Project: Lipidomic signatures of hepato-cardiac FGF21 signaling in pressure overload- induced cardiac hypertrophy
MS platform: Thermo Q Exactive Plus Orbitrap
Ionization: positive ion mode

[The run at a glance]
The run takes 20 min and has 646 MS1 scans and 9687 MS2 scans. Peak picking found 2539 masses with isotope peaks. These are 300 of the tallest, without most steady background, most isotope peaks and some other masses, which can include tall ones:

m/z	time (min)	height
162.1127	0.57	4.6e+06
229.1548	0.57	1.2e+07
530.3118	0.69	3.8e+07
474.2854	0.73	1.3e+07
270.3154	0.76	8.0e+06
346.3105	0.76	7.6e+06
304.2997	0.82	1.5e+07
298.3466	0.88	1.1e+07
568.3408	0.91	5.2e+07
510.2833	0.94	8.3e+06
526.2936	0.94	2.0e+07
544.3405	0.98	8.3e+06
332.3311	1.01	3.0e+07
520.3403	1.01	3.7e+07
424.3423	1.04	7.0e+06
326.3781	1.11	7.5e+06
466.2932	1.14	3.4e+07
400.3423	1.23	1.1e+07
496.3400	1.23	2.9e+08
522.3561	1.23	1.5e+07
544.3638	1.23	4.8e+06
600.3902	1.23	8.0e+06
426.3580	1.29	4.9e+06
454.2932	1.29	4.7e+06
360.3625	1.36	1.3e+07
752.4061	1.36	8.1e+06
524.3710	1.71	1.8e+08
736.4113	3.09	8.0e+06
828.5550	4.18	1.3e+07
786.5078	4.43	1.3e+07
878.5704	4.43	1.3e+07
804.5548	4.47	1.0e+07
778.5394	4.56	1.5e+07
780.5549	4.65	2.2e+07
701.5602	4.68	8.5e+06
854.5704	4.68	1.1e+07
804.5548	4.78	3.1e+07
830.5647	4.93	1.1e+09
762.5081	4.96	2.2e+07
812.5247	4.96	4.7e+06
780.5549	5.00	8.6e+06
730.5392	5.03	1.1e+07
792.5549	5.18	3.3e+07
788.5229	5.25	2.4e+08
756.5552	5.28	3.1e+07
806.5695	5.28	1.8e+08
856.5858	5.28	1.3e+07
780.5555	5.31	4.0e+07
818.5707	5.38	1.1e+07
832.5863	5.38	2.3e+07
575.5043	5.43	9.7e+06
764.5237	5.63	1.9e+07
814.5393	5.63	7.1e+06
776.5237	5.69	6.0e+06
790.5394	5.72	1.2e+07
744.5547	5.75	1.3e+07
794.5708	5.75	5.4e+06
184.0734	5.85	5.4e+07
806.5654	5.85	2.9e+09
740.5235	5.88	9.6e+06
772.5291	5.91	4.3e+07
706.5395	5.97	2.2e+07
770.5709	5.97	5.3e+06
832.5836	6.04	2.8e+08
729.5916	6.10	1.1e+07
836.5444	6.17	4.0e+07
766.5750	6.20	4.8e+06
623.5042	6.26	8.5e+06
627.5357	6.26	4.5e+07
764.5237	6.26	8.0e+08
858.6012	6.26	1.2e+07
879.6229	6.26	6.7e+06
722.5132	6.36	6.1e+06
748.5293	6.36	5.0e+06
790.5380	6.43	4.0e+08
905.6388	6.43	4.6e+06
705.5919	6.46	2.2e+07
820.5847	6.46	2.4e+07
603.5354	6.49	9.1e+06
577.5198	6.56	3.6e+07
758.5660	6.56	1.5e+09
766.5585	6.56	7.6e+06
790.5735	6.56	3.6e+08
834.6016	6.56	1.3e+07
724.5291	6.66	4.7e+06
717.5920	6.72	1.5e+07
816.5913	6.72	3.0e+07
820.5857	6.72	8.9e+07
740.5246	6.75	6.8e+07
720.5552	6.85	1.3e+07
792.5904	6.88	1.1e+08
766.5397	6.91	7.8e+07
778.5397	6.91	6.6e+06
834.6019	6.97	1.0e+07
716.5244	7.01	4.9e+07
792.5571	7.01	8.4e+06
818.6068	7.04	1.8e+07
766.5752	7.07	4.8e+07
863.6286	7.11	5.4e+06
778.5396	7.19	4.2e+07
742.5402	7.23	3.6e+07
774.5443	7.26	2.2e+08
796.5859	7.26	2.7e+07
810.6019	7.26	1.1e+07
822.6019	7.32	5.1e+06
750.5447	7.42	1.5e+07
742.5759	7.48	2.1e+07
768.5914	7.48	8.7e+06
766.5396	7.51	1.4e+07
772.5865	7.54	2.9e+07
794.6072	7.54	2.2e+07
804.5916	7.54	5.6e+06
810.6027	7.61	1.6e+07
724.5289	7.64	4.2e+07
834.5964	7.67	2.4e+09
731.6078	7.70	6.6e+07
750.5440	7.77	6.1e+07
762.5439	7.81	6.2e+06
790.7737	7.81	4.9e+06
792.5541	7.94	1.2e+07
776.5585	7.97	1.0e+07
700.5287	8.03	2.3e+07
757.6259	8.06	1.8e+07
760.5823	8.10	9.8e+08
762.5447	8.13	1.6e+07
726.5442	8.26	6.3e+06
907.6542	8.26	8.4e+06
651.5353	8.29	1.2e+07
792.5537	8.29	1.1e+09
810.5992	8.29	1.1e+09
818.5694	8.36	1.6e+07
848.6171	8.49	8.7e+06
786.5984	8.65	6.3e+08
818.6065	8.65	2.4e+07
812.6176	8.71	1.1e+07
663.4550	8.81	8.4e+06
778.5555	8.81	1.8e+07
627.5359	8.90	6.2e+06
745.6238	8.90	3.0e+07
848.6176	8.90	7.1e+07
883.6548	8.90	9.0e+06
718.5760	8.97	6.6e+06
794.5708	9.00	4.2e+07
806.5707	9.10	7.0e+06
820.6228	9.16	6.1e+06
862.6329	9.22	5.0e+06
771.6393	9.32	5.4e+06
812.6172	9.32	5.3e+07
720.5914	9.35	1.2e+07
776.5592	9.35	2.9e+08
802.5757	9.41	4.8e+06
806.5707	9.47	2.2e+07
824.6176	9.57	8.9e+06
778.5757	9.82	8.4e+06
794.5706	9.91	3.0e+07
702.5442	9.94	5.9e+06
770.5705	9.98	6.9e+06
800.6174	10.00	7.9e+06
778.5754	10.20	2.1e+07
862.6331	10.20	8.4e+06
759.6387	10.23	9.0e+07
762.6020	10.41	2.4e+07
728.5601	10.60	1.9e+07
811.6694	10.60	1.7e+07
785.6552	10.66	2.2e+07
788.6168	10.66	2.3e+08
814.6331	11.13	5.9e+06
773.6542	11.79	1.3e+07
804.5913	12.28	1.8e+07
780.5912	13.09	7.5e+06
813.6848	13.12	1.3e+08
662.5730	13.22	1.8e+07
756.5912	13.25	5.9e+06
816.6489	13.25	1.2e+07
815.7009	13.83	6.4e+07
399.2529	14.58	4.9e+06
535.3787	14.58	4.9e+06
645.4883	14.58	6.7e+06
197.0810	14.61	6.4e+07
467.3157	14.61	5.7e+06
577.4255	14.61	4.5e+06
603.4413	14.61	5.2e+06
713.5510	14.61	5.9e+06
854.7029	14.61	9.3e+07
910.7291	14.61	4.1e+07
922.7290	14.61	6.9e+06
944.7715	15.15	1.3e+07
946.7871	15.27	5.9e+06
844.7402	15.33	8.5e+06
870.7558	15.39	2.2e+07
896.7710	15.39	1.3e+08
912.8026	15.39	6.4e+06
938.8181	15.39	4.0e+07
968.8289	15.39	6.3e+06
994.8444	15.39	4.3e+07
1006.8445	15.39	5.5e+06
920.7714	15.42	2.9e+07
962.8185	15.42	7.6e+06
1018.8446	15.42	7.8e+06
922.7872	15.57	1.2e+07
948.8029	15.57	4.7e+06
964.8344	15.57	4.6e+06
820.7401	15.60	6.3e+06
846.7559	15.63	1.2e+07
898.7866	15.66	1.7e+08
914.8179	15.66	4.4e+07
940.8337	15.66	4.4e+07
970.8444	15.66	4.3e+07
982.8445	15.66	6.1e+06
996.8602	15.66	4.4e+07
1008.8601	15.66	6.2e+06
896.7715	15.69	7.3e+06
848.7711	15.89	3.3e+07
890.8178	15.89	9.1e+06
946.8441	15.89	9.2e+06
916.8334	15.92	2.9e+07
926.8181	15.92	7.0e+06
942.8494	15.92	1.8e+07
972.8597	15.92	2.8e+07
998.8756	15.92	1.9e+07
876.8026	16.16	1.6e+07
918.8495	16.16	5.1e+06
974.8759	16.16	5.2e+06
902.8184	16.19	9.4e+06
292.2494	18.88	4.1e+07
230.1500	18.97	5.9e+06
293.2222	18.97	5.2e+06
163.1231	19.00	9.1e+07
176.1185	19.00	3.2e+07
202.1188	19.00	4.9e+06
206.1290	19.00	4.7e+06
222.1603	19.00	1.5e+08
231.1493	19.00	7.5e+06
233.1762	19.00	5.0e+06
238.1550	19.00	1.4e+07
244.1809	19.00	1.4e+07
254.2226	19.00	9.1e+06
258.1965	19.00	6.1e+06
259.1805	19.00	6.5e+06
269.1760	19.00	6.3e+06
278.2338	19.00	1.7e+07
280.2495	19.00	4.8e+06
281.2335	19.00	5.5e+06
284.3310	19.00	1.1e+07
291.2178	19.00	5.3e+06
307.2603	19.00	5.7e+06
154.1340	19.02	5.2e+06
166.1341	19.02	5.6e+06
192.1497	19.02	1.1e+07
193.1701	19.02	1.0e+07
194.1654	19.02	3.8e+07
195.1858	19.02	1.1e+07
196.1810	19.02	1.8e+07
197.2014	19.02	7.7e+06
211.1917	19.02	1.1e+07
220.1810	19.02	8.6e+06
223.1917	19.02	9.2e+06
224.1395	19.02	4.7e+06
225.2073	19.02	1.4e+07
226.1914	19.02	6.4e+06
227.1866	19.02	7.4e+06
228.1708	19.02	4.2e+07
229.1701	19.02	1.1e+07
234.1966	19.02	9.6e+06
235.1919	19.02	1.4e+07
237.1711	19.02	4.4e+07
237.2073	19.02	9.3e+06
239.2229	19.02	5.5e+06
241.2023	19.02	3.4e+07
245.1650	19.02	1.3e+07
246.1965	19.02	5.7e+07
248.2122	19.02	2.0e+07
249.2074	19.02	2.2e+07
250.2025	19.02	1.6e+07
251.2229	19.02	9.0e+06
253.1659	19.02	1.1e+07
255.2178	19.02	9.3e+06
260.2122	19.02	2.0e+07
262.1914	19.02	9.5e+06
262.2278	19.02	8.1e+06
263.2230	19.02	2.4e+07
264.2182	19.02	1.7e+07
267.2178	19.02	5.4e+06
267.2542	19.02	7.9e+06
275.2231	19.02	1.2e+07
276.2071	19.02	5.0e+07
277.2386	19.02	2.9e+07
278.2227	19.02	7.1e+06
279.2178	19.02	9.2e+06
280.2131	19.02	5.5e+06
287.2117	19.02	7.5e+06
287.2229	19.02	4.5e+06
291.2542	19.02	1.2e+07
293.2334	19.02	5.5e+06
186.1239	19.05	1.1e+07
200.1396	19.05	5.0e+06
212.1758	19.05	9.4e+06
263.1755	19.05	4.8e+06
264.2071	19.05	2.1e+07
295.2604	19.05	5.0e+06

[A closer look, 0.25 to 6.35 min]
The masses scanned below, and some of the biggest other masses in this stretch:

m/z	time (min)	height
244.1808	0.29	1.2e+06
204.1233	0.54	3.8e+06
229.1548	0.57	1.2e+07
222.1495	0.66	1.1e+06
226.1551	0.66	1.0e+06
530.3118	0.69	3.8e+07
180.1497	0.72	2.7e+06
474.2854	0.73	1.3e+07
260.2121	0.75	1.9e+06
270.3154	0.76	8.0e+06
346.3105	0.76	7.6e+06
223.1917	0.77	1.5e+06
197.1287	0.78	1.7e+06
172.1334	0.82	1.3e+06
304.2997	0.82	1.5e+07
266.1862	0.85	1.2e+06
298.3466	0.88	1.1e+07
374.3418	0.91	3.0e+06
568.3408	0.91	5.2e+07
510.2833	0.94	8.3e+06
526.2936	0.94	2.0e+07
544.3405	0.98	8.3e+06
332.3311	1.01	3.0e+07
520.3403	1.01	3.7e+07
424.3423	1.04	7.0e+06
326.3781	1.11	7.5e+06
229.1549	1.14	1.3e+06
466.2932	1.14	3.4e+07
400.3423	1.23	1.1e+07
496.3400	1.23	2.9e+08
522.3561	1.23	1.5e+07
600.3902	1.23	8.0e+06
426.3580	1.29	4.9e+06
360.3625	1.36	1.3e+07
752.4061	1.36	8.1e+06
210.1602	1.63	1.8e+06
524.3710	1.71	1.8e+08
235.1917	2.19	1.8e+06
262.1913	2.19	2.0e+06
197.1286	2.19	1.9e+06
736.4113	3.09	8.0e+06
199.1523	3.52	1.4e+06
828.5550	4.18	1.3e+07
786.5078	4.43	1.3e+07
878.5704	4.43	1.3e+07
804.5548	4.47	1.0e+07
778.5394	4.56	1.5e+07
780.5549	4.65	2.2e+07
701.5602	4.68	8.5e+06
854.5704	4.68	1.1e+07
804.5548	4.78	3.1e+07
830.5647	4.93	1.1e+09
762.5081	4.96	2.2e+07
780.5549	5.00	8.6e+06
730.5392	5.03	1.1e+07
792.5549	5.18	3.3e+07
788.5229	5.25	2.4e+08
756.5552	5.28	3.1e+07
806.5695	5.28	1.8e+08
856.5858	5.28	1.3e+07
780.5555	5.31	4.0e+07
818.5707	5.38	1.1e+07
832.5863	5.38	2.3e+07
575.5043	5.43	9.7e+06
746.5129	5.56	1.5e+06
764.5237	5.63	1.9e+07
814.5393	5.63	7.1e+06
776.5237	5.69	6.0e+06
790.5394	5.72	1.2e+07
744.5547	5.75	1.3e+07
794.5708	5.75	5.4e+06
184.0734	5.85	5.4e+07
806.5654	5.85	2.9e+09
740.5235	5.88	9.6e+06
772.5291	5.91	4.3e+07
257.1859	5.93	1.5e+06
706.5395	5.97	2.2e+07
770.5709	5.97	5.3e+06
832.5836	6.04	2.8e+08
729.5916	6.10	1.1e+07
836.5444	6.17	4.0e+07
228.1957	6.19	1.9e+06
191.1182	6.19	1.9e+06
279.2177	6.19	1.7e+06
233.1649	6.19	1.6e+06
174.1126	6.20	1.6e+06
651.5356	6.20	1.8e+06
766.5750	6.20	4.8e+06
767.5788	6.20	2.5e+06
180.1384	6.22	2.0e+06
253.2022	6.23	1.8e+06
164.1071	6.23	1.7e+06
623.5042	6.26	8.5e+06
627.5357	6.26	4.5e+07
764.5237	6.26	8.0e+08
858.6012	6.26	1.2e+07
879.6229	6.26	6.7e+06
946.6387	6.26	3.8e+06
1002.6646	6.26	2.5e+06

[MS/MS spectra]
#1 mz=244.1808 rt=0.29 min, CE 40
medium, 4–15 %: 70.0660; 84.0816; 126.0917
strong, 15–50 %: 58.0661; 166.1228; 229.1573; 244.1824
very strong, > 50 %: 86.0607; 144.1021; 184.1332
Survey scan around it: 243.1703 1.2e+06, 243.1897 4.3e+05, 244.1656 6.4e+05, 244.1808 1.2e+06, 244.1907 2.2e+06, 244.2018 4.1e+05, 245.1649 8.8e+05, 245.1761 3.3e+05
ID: The ion is C15H22N3+. This ion alone may not settle the call. Much of the strong signal is not assigned to this ion. The spectrum may be mixed.

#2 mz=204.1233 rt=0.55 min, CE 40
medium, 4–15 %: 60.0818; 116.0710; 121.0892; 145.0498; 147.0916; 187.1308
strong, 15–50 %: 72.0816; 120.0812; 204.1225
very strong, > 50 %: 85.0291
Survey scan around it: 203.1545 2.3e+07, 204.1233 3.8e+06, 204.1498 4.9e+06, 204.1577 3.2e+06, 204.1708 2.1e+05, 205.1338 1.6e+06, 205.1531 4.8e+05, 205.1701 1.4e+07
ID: [M]+ of C9H18NO4; best candidate, uncertain: Acetylcarnitine, CC(=O)OC(CC(=O)O)C[N+](C)(C)C. (p = 0.56) The spectrum may be mixed.
Annotated peaks: 60.0818 C3H10N+; 72.0816 C4H10N+; 85.0291 C4H5O2+; 116.0710 C5H10NO2+ (loss of C4H8O2); 145.0498 C6H9O4+ (loss of C3H9N); 204.1225 C9H18NO4+ (precursor)
Candidates for C9H18NO4 [M]+, with the chance of each: Acetylcarnitine, CC(=O)OC(CC(=O)O)C[N+](C)(C)C 56%; other 44%

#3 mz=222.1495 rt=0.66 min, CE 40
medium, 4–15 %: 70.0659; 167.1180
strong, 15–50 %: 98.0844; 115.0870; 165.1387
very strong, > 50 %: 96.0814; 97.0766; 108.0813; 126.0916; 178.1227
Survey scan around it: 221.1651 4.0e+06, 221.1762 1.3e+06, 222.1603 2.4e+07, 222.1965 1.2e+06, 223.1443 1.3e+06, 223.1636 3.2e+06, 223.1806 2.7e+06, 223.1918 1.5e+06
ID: Tentative composition C13H20NO2+. The call may need more than this one scan. (p = 0.54) The spectrum may be mixed.
Annotated peaks: 70.0659 C4H8N+; 96.0814 C6H10N+; 108.0813 C7H10N+; 126.0916 C7H12NO+ (loss of C6H8O); 178.1227 C11H16NO+ (loss of C2H4O)

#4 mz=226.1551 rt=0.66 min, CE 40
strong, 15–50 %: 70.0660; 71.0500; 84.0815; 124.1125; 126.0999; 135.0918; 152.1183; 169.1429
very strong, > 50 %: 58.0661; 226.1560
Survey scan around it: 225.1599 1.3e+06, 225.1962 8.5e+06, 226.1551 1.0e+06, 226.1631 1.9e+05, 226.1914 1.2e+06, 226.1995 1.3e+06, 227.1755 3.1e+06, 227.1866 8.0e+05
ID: Tentative composition C11H20N3O2+. The call may need more than this one scan. (p = 0.80) The spectrum may be mixed.
Annotated peaks: 58.0661 C3H8N+; 70.0660 C4H8N+; 71.0500 C4H7O+; 84.0815 C5H10N+; 124.1125 C8H14N+; 152.1183 C8H14N3+ (loss of C3H6O2); 226.1560 C11H20N3O2+ (precursor)

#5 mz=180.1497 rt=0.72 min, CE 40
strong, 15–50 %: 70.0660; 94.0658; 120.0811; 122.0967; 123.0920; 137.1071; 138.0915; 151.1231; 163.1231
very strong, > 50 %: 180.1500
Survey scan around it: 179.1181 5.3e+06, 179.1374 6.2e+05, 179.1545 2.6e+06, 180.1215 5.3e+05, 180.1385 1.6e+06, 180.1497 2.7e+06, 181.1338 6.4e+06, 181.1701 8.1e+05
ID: The ion is C10H18N3+. (p = 0.99).
Annotated peaks: 70.0660 C4H8N+; 94.0658 C6H8N+ (loss of C4H10N2); 123.0920 C7H11N2+ (loss of C3H7N); 137.1071 C8H13N2+ (loss of C2H5N); 151.1231 C9H15N2+ (loss of CH3N); 163.1231 C10H15N2+ (loss of NH3); 180.1500 C10H18N3+ (precursor)

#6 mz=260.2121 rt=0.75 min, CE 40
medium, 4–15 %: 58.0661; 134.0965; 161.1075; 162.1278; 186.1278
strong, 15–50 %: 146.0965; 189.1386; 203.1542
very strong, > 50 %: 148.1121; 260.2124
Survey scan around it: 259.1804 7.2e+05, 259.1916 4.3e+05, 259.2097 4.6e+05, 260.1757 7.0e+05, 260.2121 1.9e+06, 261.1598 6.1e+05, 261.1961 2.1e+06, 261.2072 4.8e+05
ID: The ion is C16H26N3+. This ion alone may not settle the call. (p = 0.94).
Annotated peaks: 58.0661 C3H8N+; 146.0965 C10H12N+; 148.1121 C10H14N+; 161.1075 C10H13N2+ (loss of C6H13N); 162.1278 C11H16N+ (loss of C5H10N2); 186.1278 C13H16N+ (loss of C3H10N2); 260.2124 C16H26N3+ (precursor)

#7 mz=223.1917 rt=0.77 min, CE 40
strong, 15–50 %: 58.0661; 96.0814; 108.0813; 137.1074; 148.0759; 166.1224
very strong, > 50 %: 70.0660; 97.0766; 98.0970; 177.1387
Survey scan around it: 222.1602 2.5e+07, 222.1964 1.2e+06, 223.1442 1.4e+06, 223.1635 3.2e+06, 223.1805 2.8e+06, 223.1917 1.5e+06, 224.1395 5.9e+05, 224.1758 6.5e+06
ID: The ion is C12H23N4+. This ion alone may not settle the call. (p = 0.95).
Annotated peaks: 58.0661 C3H8N+; 70.0660 C4H8N+; 96.0814 C6H10N+; 97.0766 C5H9N2+; 98.0970 C6H12N+; 108.0813 C7H10N+; 137.1074 C8H13N2+ (loss of C4H10N2); 166.1224 C8H14N4+•; 177.1387 C11H17N2+ (loss of CH6N2)

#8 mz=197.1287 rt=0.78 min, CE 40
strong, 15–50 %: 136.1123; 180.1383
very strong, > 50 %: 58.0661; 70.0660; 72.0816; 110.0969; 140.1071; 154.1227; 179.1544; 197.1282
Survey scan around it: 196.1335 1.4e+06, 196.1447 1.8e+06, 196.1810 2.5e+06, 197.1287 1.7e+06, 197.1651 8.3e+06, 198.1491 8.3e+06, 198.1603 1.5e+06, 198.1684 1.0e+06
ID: The ion is C10H17N2O2+. (p = 0.96).
Annotated peaks: 58.0661 C3H8N+; 70.0660 C4H8N+; 72.0816 C4H10N+; 110.0969 C7H12N+ (loss of C3H5NO2); 136.1123 C9H14N+ (loss of CH3NO2); 140.1071 C8H14NO+ (loss of C2H3NO); 154.1227 C9H16NO+ (loss of HNCO); 197.1282 C10H17N2O2+ (precursor)

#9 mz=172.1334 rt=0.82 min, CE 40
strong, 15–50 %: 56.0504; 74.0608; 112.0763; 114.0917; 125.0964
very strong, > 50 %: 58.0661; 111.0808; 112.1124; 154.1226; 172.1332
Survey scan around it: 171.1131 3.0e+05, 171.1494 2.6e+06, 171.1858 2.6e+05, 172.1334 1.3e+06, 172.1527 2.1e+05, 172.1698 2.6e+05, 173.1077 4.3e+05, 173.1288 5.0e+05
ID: The ion is C9H18NO2+. (p = 0.96).
Annotated peaks: 56.0504 C3H6N+; 58.0661 C3H8N+; 74.0608 C3H8NO+ (loss of C6H10O); 111.0808 C7H11O+ (loss of C2H7NO); 112.0763 C6H10NO+ (loss of C3H8O); 112.1124 C7H14N+ (loss of C2H4O2); 114.0917 C6H12NO+ (loss of C3H6O); 125.0964 C8H13O+ (loss of CH5NO); 154.1226 C9H16NO+ (loss of H2O); 172.1332 C9H18NO2+ (precursor)

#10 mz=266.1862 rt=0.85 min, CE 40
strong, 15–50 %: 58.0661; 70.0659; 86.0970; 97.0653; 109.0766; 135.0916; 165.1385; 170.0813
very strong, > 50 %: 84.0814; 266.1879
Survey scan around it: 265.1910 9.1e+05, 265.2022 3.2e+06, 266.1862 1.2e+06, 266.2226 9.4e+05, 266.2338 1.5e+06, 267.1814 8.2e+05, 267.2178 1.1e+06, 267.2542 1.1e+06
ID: Fragments with one fitting formula: 109.0766 C6H9N2+, 97.0653 C6H9O+, 86.0970 C5H12N+, 84.0814 C5H10N+, 70.0659 C4H8N+, 58.0661 C3H8N+. Often a marker: 86.0970 (leucine or isoleucine immonium), 84.0814 (lysine or pipecolate immonium), 70.0659 (proline immonium); isomers are possible. No confident formula. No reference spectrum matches. The spectrum may be mixed.

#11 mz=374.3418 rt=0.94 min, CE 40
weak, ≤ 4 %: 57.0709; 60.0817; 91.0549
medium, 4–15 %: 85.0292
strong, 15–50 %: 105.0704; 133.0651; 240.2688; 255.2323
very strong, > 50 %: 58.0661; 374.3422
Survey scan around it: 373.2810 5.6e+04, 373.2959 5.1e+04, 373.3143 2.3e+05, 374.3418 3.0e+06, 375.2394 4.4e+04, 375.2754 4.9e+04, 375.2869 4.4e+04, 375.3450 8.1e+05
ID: Ion C25H44NO+, likely [M]+ of C25H44NO; structure open. (p = 0.83).
Annotated peaks: 57.0709 C4H9+; 58.0661 C3H8N+; 60.0817 C3H10N+; 91.0549 C7H7+; 105.0704 C8H9+; 133.0651 C9H9O+; 374.3422 C25H44NO+ (precursor)
Candidates for C25H44NO [M]+, with the chance of each: CCCCCCCCCCCCCC[N+](C)(C)Cc1ccc(C(C)=O)cc1 (in silico) 17%; other 83%

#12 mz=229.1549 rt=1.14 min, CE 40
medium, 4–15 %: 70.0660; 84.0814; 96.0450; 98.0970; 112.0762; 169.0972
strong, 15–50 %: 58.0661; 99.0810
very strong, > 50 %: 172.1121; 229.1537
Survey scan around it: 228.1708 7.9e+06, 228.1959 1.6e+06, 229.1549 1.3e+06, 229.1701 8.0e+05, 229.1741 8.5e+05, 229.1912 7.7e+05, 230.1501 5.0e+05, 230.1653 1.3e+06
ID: Tentative composition C11H21N2O3+. This ion alone may not settle the call. (p = 0.88) The spectrum may be mixed.
Annotated peaks: 58.0661 C3H8N+; 70.0660 C4H8N+; 84.0814 C5H10N+; 96.0450 C5H6NO+; 98.0970 C6H12N+; 99.0810 C6H11O+; 112.0762 C6H10NO+; 169.0972 C8H13N2O2+ (loss of C3H8O); 229.1537 C11H21N2O3+ (precursor)

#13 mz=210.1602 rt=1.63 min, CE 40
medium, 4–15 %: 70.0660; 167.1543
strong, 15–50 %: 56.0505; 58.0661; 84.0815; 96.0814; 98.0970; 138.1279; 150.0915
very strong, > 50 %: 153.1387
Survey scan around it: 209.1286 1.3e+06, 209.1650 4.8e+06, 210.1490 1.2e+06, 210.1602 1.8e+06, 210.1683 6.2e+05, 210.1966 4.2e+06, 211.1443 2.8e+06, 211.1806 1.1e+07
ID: Fragments with one fitting formula: 138.1279 C9H16N+, 98.0970 C6H12N+, 96.0814 C6H10N+, 84.0815 C5H10N+, 70.0660 C4H8N+, 58.0661 C3H8N+. Often a marker: 84.0815 (lysine or pipecolate immonium); isomers are possible. No confident formula. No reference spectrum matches. The spectrum may be mixed.

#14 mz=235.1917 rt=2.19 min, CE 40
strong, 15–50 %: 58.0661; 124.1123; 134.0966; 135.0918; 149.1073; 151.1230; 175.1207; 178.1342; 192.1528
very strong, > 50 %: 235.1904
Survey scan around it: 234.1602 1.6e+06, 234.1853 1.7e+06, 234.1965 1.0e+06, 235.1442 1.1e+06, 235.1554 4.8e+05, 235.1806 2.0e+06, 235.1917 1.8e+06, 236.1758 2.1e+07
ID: Fragments with one fitting formula: 124.1123 C8H14N+, 58.0661 C3H8N+. No confident formula. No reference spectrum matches. The spectrum may be mixed.

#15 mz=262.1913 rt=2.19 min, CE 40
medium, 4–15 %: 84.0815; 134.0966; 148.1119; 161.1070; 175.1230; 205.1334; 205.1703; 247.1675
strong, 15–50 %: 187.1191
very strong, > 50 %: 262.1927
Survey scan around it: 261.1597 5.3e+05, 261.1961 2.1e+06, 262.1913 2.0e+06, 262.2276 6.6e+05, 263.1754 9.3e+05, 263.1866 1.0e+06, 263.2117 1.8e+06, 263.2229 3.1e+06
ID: Fragments with one fitting formula: 84.0815 C5H10N+. Often a marker: 84.0815 (lysine or pipecolate immonium); isomers are possible. No confident formula. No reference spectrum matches.

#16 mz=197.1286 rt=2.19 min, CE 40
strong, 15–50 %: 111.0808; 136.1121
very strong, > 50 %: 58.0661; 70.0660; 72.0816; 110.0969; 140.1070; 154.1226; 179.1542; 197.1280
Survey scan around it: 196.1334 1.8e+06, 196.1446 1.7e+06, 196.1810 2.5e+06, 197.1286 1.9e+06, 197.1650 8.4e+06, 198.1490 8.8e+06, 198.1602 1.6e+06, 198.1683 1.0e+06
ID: Ion C10H17N2O2+, likely [M+H]+ of C10H16N2O2; structure open. (p = 0.74) The spectrum may be mixed.
Annotated peaks: 58.0661 C3H8N+; 70.0660 C4H8N+; 72.0816 C4H10N+; 110.0969 C7H12N+ (loss of C3H5NO2); 111.0808 C7H11O+ (loss of C3H6N2O); 136.1121 C9H14N+ (loss of CH3NO2); 140.1070 C8H14NO+ (loss of C2H3NO); 154.1226 C9H16NO+ (loss of HNCO); 197.1280 C10H17N2O2+ (precursor)

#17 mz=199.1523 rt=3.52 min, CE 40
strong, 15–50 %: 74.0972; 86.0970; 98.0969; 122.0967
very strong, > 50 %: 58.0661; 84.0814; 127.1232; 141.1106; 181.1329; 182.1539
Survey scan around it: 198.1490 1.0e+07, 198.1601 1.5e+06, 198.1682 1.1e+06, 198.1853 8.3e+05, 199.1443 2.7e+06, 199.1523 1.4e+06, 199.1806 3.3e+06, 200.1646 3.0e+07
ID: The ion is C11H20NO2+. The selected precursor is its M+1 isotope peak. (p = 0.90) The spectrum may be mixed.

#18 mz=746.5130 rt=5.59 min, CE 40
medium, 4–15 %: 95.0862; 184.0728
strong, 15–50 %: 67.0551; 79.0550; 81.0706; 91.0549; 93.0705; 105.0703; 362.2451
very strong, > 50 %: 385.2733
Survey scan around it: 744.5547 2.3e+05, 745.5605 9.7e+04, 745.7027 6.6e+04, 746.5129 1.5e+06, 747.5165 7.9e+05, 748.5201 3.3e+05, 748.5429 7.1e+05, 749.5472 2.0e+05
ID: Level 3: related to PE O-40:8, with -C2H4 (-28.0313 Da). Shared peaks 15, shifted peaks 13. That gives C43H72NO7P ([M+H]+). The link is tentative.
Annotated peaks: 67.0551 C5H7+; 79.0550 C6H7+; 81.0706 C6H9+; 91.0549 C7H7+; 93.0705 C7H9+; 95.0862 C7H11+; 105.0703 C8H9+; 385.2733 C18H42O6P+

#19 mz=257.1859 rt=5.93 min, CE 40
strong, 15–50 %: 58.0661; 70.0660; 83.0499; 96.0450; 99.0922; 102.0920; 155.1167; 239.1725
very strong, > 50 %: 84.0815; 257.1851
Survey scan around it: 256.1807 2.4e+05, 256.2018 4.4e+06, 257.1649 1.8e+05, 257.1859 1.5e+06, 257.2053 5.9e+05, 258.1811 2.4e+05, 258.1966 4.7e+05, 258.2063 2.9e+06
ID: Ranked ion formulas (unconfirmed): C13H25N2O3+, score 0.88. The first would be C13H24N2O3 as [M+H]+. Assuming C13H25N2O3+: assigned ions: 102.0920 C5H12NO+, 99.0922 C5H11N2+, 96.0450 C5H6NO+, 84.0815 C5H10N+, 83.0499 C5H7O+, 70.0660 C4H8N+, 58.0661 C3H8N+. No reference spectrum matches.

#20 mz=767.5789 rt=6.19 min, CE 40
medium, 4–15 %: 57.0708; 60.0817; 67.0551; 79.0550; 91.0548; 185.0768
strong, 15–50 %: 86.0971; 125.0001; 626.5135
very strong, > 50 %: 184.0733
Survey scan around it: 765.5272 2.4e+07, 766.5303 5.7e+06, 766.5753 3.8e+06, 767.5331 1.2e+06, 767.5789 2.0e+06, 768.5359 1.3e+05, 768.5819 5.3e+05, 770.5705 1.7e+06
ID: The ion is C44H81NO7P+. (p = 0.97) Class: Glycerophospholipids. The selected precursor is its M+1 isotope peak.

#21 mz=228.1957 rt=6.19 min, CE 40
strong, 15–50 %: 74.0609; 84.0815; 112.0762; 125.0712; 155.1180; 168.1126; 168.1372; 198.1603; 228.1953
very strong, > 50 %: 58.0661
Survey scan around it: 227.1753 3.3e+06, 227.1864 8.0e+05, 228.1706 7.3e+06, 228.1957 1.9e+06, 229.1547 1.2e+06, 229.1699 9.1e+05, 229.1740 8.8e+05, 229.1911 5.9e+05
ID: Tentative composition C13H26NO2+. (p = 0.58) The spectrum may be mixed.
Annotated peaks: 58.0661 C3H8N+; 74.0609 C3H8NO+; 84.0815 C5H10N+; 112.0762 C6H10NO+; 228.1953 C13H26NO2+ (precursor)

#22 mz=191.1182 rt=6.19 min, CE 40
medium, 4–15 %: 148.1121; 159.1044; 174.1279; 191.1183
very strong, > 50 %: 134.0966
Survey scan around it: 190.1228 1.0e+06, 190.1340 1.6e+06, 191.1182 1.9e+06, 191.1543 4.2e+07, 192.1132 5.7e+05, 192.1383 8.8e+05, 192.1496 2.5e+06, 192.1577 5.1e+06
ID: Tentative composition C11H15N2O+. (p = 0.73) The spectrum may be mixed.
Annotated peaks: 148.1121 C10H14N+ (loss of HNCO); 191.1183 C11H15N2O+ (precursor)

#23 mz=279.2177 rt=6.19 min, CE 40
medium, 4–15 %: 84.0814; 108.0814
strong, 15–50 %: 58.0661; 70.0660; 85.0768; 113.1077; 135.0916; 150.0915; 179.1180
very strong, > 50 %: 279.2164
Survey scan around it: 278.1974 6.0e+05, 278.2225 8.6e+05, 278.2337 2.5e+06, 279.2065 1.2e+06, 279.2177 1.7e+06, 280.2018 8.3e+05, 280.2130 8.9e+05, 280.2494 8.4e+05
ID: Fragments with one fitting formula: 113.1077 C6H13N2+, 108.0814 C7H10N+, 85.0768 C4H9N2+, 84.0814 C5H10N+, 70.0660 C4H8N+, 58.0661 C3H8N+. Often a marker: 84.0814 (lysine or pipecolate immonium), 70.0660 (proline immonium); isomers are possible. Ranked ion formulas (unconfirmed): C15H27N4O+, score 0.14. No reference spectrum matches. The spectrum may be mixed.

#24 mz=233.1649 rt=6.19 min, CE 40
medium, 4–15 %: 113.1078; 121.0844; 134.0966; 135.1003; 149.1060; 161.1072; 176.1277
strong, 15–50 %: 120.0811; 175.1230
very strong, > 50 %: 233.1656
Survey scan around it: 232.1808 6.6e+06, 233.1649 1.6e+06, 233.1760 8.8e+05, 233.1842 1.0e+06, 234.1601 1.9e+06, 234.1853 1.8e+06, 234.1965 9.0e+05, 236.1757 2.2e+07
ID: Tentative composition C14H21N2O+. The call may need more than this one scan. (p = 0.81) The spectrum may be mixed.
Annotated peaks: 113.1078 C6H13N2+; 175.1230 C11H15N2+ (loss of C3H6O); 233.1656 C14H21N2O+ (precursor)

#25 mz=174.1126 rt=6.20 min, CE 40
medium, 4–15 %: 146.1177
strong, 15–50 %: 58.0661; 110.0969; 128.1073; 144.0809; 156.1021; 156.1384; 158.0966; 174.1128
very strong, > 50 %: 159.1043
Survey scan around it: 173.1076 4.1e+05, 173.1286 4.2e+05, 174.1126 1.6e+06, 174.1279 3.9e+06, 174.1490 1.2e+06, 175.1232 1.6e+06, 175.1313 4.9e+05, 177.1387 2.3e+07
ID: Ion C8H16NO3+, likely [M+H]+ of C8H15NO3; structure open. The spectrum may be mixed.

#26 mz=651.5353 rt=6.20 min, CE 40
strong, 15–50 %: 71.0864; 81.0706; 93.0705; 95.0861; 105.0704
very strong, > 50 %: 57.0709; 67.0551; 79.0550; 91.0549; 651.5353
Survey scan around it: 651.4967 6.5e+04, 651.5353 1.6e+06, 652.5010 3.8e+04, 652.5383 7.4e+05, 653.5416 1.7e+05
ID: Tentative composition C43H71O4+.
Annotated peaks: 57.0709 C4H9+; 67.0551 C5H7+; 71.0864 C5H11+; 79.0550 C6H7+; 81.0706 C6H9+; 91.0549 C7H7+; 93.0705 C7H9+; 95.0861 C7H11+; 105.0704 C8H9+; 651.5353 C43H71O4+ (precursor)

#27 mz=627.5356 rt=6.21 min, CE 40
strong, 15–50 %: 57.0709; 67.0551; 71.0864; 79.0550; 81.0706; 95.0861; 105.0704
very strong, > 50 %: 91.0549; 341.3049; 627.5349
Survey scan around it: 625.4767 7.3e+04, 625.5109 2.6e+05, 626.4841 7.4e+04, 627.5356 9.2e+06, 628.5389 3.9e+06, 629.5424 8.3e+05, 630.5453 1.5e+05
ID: Tentative composition C41H71O4+. (p = 0.51).
Annotated peaks: 57.0709 C4H9+; 67.0551 C5H7+; 71.0864 C5H11+; 79.0550 C6H7+; 81.0706 C6H9+; 91.0549 C7H7+; 95.0861 C7H11+; 105.0704 C8H9+; 627.5349 C41H71O4+ (precursor)

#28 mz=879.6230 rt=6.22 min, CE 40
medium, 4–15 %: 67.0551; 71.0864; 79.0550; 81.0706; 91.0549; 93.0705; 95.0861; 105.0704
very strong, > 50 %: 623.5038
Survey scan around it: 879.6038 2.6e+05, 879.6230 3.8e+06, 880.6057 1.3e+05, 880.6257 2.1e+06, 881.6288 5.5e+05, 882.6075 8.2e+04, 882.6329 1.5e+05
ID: Fragments with one fitting formula: 105.0704 C8H9+, 95.0861 C7H11+, 93.0705 C7H9+, 91.0549 C7H7+, 81.0706 C6H9+, 79.0550 C6H7+, 67.0551 C5H7+. No confident formula. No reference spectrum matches.

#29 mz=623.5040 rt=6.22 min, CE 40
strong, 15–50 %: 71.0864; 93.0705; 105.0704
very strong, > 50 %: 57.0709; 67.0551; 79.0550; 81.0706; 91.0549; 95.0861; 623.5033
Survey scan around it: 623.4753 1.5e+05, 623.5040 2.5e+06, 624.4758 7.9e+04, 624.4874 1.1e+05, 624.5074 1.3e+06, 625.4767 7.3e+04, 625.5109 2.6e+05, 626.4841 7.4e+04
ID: Tentative composition C41H67O4+.
Annotated peaks: 57.0709 C4H9+; 67.0551 C5H7+; 71.0864 C5H11+; 79.0550 C6H7+; 81.0706 C6H9+; 91.0549 C7H7+; 93.0705 C7H9+; 95.0861 C7H11+; 105.0704 C8H9+; 623.5033 C41H67O4+ (precursor)

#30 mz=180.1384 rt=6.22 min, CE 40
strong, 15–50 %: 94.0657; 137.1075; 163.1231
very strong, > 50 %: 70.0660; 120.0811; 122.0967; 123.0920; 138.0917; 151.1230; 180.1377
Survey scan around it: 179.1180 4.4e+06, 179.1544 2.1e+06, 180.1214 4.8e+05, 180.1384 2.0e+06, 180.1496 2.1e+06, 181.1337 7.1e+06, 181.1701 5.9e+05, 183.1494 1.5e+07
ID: Tentative composition C11H18NO+. (p = 0.52) The spectrum may be mixed.
Annotated peaks: 70.0660 C4H8N+; 94.0657 C6H8N+ (loss of C5H10O); 138.0917 C8H12NO+ (loss of C3H6); 180.1377 C11H18NO+ (precursor)

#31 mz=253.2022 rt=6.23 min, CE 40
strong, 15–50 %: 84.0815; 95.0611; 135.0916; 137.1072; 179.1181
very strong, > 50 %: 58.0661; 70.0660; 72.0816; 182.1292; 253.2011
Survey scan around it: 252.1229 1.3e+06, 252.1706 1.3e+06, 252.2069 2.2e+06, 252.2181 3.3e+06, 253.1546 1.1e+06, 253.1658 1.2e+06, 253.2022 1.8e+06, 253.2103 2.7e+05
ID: Fragments with one fitting formula: 95.0611 C5H7N2+, 84.0815 C5H10N+, 72.0816 C4H10N+, 70.0660 C4H8N+, 58.0661 C3H8N+. Often a marker: 84.0815 (lysine or pipecolate immonium), 70.0660 (proline immonium); isomers are possible. Ranked ion formulas (unconfirmed): C13H25N4O+, score 0.26. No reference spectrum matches. The spectrum may be mixed.

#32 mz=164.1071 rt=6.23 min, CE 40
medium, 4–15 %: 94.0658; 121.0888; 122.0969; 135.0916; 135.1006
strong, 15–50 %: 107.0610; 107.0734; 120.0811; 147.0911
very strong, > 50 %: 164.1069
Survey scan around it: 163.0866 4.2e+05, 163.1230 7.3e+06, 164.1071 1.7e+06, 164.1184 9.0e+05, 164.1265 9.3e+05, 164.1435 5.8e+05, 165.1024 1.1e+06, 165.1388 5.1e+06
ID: The ion is C10H14NO+. (p = 0.92) The spectrum may be mixed.
Annotated peaks: 94.0658 C6H8N+ (loss of C4H6O); 107.0734 C7H9N+•; 121.0888 C8H11N+•; 164.1069 C10H14NO+ (precursor)

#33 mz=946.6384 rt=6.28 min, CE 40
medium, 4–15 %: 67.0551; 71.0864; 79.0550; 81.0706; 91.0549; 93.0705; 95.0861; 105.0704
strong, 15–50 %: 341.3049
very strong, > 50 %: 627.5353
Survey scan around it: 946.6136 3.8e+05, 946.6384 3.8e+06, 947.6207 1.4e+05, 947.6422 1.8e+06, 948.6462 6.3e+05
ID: Fragments with one fitting formula: 105.0704 C8H9+, 95.0861 C7H11+, 93.0705 C7H9+, 91.0549 C7H7+, 81.0706 C6H9+, 79.0550 C6H7+, 71.0864 C5H11+, 67.0551 C5H7+. No confident formula. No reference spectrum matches.

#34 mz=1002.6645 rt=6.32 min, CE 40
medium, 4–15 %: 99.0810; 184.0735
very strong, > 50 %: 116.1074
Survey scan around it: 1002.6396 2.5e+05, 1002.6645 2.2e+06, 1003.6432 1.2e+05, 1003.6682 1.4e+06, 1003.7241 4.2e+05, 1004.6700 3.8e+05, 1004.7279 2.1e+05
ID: Fragments with one fitting formula: 116.1074 C6H14NO+, 99.0810 C6H11O+. No confident formula. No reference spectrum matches.

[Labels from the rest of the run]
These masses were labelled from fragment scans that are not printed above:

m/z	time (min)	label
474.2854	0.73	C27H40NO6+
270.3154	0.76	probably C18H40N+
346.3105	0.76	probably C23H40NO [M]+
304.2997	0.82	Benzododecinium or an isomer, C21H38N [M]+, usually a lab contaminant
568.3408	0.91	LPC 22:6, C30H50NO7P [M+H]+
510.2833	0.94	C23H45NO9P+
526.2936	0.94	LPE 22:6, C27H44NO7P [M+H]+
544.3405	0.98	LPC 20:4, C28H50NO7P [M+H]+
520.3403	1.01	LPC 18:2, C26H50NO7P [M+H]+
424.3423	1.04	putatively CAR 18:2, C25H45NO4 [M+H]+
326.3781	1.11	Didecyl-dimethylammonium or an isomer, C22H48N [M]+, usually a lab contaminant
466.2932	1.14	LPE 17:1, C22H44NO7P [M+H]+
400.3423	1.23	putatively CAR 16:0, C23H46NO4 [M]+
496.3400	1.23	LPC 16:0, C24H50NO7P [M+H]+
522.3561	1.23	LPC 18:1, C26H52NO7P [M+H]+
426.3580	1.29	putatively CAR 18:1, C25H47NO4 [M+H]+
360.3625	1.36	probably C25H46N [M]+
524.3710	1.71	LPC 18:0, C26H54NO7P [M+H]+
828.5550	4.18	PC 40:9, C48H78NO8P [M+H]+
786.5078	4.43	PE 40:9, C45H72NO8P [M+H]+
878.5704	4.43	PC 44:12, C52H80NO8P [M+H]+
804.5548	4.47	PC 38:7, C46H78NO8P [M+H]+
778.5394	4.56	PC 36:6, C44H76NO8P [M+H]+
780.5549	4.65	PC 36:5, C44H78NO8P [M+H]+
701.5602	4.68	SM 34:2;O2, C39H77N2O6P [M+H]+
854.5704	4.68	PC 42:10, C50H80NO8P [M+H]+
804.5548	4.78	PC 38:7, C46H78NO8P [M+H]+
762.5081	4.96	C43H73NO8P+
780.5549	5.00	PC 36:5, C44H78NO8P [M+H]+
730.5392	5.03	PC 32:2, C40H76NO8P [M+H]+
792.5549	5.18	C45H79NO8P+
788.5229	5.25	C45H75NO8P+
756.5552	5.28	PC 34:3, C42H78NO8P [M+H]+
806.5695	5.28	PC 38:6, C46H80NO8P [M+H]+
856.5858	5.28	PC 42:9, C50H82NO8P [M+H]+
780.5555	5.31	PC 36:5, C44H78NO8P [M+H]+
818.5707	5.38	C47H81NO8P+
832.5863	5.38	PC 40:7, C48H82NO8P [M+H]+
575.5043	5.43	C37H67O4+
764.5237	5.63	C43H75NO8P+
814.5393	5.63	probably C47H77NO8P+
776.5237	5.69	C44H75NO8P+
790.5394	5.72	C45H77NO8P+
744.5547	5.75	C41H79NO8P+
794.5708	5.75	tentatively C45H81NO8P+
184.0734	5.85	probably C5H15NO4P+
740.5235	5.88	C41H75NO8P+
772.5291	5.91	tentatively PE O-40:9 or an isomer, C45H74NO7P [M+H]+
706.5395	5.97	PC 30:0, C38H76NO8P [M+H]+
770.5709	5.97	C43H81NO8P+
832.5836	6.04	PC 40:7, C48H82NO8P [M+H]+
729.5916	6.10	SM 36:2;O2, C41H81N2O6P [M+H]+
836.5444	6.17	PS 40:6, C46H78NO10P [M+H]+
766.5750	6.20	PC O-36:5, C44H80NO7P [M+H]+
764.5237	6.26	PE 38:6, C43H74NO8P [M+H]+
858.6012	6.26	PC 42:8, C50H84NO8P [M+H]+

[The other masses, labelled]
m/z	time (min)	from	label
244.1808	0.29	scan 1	probably C15H22N3+ (the spectrum may be mixed)
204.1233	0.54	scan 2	tentatively Acetylcarnitine, C9H18NO4 [M]+ (the spectrum may be mixed)
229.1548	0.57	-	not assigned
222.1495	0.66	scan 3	tentatively C13H20NO2+ (the spectrum may be mixed)
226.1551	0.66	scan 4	tentatively C11H20N3O2+ (the spectrum may be mixed)
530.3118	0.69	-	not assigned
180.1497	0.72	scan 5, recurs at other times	C10H18N3+ (perhaps background, or a peak's tail)
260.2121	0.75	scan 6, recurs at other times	probably C16H26N3+ (perhaps background, or a peak's tail)
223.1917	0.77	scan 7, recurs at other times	probably C12H23N4+ (perhaps background, or a peak's tail)
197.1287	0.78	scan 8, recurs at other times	C10H17N2O2+ (perhaps background, or a peak's tail)
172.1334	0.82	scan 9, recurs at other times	C9H18NO2+ (perhaps background, or a peak's tail)
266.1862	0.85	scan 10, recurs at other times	not assigned (perhaps background, or a peak's tail)
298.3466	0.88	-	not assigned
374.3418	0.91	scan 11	probably C25H44NO [M]+
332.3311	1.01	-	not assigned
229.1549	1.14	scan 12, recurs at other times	tentatively C11H21N2O3+ (the spectrum may be mixed) (perhaps background, or a peak's tail)
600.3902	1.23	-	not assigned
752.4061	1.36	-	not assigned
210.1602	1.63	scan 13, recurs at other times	not assigned (perhaps background, or a peak's tail)
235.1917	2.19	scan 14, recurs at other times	not assigned (perhaps background, or a peak's tail)
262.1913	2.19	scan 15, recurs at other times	not assigned (perhaps background, or a peak's tail)
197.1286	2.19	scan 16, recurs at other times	probably C10H16N2O2 [M+H]+ (the spectrum may be mixed) (perhaps background, or a peak's tail)
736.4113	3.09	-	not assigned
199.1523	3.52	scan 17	perhaps an isotope peak of C11H20NO2+
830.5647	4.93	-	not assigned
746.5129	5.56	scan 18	probably C43H72NO7P [M+H]+
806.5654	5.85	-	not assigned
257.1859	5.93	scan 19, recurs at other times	not assigned (perhaps background, or a peak's tail)
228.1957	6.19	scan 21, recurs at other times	tentatively C13H26NO2+ (the spectrum may be mixed) (perhaps background, or a peak's tail)
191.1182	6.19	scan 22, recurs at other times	tentatively C11H15N2O+ (the spectrum may be mixed) (perhaps background, or a peak's tail)
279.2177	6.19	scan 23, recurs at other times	not assigned (perhaps background, or a peak's tail)
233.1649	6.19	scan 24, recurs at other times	tentatively C14H21N2O+ (the spectrum may be mixed) (perhaps background, or a peak's tail)
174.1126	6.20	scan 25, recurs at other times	probably C8H15NO3 [M+H]+ (the spectrum may be mixed) (perhaps background, or a peak's tail)
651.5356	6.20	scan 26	tentatively C43H71O4+
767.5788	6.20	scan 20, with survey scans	probably an isotope peak of 766.5750
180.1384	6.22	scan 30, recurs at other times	tentatively C11H18NO+ (the spectrum may be mixed) (perhaps background, or a peak's tail)
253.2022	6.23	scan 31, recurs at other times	not assigned (perhaps background, or a peak's tail)
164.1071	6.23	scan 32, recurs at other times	C10H14NO+ (the spectrum may be mixed) (perhaps background, or a peak's tail)
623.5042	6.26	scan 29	tentatively C41H67O4+
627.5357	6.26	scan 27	tentatively C41H71O4+
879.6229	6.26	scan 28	not assigned
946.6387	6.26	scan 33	not assigned
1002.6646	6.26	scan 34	not assigned